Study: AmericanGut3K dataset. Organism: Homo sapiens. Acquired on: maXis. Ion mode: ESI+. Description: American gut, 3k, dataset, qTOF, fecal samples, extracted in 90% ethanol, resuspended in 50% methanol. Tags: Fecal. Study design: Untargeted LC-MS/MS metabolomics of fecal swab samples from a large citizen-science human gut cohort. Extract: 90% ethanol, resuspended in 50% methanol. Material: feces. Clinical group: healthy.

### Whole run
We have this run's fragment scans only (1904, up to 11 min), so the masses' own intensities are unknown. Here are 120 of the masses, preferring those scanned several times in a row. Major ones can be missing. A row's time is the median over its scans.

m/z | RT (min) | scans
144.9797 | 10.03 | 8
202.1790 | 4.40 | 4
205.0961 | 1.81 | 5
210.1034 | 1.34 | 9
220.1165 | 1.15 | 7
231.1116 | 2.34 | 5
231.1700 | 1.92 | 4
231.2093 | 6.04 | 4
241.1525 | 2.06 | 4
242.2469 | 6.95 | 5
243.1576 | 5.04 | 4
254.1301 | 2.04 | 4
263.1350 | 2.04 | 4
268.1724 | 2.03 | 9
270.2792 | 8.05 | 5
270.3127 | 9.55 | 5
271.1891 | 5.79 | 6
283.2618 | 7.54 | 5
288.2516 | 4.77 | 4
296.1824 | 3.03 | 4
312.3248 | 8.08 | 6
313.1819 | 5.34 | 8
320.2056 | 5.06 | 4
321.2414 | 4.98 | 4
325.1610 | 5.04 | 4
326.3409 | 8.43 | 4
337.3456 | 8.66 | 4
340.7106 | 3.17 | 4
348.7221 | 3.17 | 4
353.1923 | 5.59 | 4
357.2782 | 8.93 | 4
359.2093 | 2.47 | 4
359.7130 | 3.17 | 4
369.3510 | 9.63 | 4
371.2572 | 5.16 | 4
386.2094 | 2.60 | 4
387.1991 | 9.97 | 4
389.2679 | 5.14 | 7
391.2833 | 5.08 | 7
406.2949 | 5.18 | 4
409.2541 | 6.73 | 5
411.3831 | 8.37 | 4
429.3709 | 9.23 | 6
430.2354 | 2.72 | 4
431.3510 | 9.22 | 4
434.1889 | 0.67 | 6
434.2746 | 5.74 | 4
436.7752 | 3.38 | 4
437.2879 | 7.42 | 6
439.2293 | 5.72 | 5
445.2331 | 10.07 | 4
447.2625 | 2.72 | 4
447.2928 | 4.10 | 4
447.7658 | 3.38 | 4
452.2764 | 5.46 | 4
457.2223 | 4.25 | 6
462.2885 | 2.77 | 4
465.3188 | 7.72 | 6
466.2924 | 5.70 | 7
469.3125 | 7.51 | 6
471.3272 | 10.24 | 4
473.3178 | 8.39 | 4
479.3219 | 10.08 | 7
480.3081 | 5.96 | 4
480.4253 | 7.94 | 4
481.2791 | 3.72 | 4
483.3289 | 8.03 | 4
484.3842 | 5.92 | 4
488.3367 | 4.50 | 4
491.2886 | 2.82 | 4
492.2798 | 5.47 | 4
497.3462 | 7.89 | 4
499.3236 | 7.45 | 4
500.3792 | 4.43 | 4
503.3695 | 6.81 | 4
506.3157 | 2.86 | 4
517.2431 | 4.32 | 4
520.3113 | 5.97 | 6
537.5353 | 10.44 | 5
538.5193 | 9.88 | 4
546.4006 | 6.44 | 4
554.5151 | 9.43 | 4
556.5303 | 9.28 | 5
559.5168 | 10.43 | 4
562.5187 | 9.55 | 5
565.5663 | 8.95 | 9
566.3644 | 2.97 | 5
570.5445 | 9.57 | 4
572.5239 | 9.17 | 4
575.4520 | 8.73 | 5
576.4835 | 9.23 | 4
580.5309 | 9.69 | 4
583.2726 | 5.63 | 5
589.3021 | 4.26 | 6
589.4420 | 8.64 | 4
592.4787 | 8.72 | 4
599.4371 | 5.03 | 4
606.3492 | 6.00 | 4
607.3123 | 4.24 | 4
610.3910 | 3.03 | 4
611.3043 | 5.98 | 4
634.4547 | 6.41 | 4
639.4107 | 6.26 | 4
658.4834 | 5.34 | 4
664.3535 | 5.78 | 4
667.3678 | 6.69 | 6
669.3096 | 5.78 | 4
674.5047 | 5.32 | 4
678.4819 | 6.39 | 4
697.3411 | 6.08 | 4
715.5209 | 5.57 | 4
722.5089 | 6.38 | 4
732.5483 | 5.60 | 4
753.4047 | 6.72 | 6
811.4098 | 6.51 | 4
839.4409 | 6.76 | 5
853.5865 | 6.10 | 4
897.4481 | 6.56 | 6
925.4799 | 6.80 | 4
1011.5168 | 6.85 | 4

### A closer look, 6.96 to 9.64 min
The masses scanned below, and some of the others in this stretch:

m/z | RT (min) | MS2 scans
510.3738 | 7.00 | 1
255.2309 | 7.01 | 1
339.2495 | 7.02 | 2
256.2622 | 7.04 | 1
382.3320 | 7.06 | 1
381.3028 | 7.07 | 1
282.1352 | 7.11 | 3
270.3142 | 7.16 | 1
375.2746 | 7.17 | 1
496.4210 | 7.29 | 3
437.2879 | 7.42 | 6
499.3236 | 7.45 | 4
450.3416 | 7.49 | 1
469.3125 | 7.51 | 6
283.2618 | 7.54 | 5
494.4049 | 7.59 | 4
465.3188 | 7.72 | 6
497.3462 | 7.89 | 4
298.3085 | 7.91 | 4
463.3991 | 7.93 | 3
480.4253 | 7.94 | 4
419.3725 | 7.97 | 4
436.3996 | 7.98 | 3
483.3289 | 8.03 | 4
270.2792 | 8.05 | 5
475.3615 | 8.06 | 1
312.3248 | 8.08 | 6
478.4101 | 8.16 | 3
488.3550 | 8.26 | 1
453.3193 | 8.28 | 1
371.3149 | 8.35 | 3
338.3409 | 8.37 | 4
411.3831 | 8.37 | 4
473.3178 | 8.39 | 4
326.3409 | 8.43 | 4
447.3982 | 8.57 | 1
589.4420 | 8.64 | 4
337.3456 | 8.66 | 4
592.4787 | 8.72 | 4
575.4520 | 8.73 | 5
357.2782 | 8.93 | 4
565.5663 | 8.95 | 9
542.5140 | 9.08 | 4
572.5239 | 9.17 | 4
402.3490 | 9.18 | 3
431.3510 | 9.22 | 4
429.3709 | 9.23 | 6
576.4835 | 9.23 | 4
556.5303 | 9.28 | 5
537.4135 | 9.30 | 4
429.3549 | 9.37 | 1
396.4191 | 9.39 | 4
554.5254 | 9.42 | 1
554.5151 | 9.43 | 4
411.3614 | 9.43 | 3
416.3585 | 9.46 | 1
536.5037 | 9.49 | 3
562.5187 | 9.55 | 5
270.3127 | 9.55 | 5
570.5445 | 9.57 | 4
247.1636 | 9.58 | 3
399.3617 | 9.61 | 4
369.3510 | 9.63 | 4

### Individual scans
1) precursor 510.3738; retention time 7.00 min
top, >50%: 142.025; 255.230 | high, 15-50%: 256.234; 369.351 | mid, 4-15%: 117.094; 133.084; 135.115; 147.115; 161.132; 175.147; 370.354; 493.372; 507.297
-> Fragments with one fitting formula: 161.132 C12H17+. No confident formula. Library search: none.

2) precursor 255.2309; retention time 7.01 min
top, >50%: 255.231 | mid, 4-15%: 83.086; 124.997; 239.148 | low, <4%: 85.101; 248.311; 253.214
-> Ion formula probably C16H31O2+. A better scan would help confirm this.

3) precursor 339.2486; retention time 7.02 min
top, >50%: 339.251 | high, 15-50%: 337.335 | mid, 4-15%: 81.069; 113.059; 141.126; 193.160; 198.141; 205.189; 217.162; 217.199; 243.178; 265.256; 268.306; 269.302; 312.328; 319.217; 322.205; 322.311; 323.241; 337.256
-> Ion formula probably C18H36NaO4+. A better scan would help confirm this.

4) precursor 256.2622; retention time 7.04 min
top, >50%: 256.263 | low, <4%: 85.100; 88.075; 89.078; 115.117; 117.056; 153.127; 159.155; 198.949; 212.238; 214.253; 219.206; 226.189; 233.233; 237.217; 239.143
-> Ion formula C16H34NO+; adduct and structure open. A better scan would help confirm this.

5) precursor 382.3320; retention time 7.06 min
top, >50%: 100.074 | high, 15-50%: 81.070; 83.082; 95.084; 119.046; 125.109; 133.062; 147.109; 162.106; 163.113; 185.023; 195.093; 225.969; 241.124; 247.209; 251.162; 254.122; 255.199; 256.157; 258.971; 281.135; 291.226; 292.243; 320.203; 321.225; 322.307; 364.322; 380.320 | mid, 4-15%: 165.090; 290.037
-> Ion formula C23H44NO3+; adduct and structure open. Much of the strong signal is not assigned to this ion.

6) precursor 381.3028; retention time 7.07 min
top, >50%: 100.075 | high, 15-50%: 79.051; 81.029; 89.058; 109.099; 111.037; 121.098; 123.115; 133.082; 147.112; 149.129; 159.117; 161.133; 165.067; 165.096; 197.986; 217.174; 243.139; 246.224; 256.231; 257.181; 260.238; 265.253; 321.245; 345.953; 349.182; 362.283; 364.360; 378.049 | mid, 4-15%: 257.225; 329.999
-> Fragments with one fitting formula: 159.117 C12H15+, 147.112 C6H15N2O2+. No confident formula. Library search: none.

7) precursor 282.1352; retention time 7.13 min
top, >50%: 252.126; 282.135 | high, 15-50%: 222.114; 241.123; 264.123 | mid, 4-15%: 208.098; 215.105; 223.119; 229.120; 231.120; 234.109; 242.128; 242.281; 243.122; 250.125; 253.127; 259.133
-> Neutral losses: H2O to 264.123, C2H4O2 to 222.114. No confident formula. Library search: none.

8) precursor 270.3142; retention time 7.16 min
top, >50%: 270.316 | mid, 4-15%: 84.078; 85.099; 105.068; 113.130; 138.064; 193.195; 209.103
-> Ion formula C18H40N+; adduct and structure open. A better scan would help confirm this.

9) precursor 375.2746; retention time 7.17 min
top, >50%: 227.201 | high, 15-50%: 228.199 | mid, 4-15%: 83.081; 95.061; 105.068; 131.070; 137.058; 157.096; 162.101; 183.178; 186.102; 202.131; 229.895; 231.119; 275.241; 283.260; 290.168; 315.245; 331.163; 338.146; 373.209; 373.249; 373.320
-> Likely formula C20H38O6 ([M+H]+, ion C20H39O6+). A better scan would help confirm this.
Annotated peaks: m/z 227.201 C14H27O2+ (C6H12O4 lost) | m/z 137.058 C8H9O2+ | m/z 131.070 C6H11O3+

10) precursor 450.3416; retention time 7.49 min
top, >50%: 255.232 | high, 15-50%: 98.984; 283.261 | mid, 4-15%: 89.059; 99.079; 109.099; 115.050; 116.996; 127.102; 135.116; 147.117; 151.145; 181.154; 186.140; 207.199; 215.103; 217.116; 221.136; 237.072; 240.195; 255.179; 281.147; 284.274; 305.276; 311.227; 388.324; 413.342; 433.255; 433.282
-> Fragments with one fitting formula: 147.117 C11H15+, 135.116 C10H15+, 89.059 C4H9O2+. Tentative formulas, best first: C23H48NO7+, score 0.32. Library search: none.

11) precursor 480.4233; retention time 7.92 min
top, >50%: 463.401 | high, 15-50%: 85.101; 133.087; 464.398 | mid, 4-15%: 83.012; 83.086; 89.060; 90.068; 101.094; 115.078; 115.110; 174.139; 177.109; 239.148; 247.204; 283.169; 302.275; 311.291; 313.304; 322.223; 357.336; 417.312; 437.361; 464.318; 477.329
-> Ion formula probably C26H58NO6+. A better scan would help confirm this.
Possible structures for C26H54O6 [M+NH4]+ (probability): 2-[2-[2-[2-(2-hexadecoxyethoxy)ethoxy]ethoxy]ethoxy]ethanol, CCCCCCCCCCCCCCCCOCCOCCOCCOCCOCCO 0.10 | CCCCCCCCCCCCOCCOCCOCCOCCOCCOCCCC 0.07 | CCCCCCCCCCOCCOCCOCCOCCOCCOCCCCCC 0.06 | other 0.77
Annotated peaks: m/z 463.401 C26H55O6+ (NH3 lost) | m/z 247.204 C17H27O+ | m/z 239.148 C10H23O6+ | m/z 85.101 C6H13+ | m/z 83.086 C6H11+ | m/z 83.012 C4H3O2+

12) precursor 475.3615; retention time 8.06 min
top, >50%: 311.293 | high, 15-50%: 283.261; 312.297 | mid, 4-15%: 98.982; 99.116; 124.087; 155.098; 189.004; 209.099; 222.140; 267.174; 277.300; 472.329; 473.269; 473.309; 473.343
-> Ion formula C26H51O7+; adduct and structure open.
Annotated peaks: m/z 311.293 C20H39O2+ (C6H12O5 lost) | m/z 283.261 C18H35O2+ (C8H16O5 lost) | m/z 99.116 C7H15+

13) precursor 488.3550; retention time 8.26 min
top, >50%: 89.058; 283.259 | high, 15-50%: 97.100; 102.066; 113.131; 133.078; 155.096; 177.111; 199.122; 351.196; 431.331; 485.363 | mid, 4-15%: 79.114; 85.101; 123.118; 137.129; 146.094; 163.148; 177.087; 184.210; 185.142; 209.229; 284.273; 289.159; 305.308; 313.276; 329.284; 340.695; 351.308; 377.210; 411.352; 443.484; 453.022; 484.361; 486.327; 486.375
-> Ion formula probably C26H50NO7+. A better scan would help confirm this. Much of the strong signal is not assigned to this ion.

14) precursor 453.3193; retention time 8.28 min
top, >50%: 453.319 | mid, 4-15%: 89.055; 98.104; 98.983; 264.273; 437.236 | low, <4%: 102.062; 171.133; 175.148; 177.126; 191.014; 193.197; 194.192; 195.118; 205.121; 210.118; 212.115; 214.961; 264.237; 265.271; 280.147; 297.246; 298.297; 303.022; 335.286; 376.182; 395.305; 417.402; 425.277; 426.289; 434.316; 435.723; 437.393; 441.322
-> Ion formula probably C24H46NaO6+. A better scan would help confirm this.

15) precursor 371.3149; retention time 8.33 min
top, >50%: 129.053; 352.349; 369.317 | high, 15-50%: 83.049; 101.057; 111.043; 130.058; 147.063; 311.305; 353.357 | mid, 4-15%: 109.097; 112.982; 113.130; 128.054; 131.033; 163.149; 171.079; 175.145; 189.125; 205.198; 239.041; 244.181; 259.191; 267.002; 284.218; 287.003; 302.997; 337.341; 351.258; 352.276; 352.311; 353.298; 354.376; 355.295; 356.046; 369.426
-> Ion formula probably C22H43O4+. Much of the strong signal is not assigned to this ion.

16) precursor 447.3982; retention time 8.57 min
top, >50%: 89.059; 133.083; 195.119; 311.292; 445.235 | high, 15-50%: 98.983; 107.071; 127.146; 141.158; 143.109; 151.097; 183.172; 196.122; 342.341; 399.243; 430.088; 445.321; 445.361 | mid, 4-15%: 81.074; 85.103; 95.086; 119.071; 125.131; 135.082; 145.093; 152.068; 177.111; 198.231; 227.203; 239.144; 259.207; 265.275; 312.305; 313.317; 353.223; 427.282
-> Fragments with one fitting formula: 125.131 C9H17+, 119.071 C5H11O3+, 107.071 C4H11O3+, 95.086 C7H11+, 89.059 C4H9O2+. Commonly read as 89.059 (polyethylene glycol unit), though other structures fit. No confident formula. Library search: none.

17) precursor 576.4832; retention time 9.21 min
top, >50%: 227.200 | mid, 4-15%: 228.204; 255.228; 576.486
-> Ion formula C32H66NO7+; adduct and structure open. This ion alone may not settle the call.
Annotated peaks: m/z 576.486 precursor | m/z 227.200 C14H27O2+

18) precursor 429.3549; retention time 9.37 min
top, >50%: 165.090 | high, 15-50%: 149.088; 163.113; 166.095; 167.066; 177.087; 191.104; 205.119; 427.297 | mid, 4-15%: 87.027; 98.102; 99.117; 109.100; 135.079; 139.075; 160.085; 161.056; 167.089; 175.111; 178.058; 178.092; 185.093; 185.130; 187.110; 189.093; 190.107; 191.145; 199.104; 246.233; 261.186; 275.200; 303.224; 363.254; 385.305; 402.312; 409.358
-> Fragments with one fitting formula: 109.100 C8H13+, 99.117 C7H15+. No confident formula. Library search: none.

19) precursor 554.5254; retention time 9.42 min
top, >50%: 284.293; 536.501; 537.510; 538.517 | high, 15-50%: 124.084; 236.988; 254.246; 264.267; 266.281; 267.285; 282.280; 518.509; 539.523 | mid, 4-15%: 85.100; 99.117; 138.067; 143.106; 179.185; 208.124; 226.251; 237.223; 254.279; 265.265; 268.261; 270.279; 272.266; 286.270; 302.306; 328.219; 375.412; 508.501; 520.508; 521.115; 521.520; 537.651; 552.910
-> Fragments with one fitting formula: 99.117 C7H15+, 85.100 C6H13+. No confident formula. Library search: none.

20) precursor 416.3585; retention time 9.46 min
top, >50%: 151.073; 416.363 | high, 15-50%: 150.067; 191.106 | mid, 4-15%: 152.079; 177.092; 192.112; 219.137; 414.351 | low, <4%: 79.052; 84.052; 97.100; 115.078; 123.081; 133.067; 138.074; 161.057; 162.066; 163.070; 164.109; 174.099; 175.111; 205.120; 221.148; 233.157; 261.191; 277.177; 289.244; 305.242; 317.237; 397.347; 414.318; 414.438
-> Fragments with one fitting formula: 123.081 C8H11O+, 97.100 C7H13+. No confident formula. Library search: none.

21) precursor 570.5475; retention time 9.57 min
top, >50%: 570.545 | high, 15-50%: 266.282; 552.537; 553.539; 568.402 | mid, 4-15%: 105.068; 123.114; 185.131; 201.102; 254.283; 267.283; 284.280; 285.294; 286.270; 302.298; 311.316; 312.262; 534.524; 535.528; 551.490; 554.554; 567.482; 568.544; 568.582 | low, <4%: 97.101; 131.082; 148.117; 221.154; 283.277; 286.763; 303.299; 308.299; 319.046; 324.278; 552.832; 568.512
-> Probably Cer 35:0;O3, C35H71NO4, as [M+H]+.

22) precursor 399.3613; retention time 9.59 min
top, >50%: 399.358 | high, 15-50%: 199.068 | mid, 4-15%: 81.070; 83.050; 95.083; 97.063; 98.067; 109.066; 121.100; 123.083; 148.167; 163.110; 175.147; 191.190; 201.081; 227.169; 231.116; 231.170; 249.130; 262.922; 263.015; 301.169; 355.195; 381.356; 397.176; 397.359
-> Ion formula probably C28H47O+.

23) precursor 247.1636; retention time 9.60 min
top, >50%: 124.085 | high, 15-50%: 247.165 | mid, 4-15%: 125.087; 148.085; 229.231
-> Ion formula probably C11H23N2O4+. A better scan would help confirm this.

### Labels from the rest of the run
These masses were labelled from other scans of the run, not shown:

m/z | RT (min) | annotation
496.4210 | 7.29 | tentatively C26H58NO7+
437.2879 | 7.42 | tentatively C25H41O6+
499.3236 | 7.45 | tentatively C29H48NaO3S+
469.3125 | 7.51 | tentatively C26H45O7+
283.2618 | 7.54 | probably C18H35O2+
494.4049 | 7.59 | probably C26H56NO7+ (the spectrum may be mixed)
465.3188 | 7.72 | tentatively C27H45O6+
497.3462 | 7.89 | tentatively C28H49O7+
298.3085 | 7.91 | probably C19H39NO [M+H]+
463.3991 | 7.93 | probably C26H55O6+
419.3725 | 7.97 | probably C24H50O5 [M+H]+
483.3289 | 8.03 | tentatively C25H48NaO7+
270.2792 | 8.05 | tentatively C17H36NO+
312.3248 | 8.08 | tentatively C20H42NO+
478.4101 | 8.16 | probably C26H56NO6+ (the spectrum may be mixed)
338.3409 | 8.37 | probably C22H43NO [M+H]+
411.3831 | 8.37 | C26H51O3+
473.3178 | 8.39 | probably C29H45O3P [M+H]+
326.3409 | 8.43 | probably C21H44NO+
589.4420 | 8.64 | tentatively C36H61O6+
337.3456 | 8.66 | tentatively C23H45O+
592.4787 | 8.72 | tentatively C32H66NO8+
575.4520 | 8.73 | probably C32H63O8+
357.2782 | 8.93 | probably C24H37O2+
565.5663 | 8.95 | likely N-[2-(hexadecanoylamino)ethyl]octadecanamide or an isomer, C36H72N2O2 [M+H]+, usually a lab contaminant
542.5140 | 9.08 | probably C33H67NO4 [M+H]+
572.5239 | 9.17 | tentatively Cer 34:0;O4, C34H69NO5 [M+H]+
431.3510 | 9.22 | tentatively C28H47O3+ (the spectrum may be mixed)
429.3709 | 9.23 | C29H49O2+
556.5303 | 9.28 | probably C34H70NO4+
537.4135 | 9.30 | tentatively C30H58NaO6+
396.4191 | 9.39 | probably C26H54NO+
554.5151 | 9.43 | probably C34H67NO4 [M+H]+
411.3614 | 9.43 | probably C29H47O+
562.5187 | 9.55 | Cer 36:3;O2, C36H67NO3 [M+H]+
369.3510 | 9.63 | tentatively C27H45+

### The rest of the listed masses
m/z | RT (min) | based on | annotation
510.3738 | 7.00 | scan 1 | unassigned
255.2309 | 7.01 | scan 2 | tentatively C16H31O2+
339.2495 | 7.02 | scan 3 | tentatively C18H36NaO4+
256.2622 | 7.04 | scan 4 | probably C16H34NO+
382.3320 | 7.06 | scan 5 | probably C23H44NO3+ (the spectrum may be mixed)
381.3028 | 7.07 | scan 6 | unassigned
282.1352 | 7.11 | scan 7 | unassigned
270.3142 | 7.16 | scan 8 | probably C18H40N+
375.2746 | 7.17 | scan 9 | probably C20H38O6 [M+H]+
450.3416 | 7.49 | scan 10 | unassigned
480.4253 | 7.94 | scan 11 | tentatively C26H58NO6+
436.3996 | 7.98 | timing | probably [M+NH4]+ of the molecule that gives 419.3725 (C24H50O5)
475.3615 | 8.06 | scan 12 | C26H51O7+
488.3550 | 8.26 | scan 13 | tentatively C26H50NO7+ (the spectrum may be mixed)
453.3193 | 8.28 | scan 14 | tentatively C24H46NaO6+
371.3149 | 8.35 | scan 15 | tentatively C22H43O4+ (the spectrum may be mixed)
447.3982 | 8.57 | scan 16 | unassigned
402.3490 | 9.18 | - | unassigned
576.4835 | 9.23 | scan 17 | probably C32H66NO7+
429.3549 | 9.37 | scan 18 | unassigned
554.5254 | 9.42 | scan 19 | unassigned
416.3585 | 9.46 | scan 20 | unassigned
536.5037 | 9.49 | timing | probably [M+H-H2O]+ of the molecule that gives 554.5151 (C34H67NO4)
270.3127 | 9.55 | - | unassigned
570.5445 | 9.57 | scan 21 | likely Cer 35:0;O3, C35H71NO4 [M+H]+
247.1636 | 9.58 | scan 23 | tentatively C11H23N2O4+
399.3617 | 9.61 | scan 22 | tentatively C28H47O+

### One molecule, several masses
- At 7.97 min, 2 masses probably come from one molecule, C24H50O5: 419.3725 [M+H]+ and 436.3996 [M+NH4]+.
- At 9.43 min, 2 masses probably come from one molecule, C34H67NO4: 554.5151 [M+H]+ and 536.5037 [M+H-H2O]+.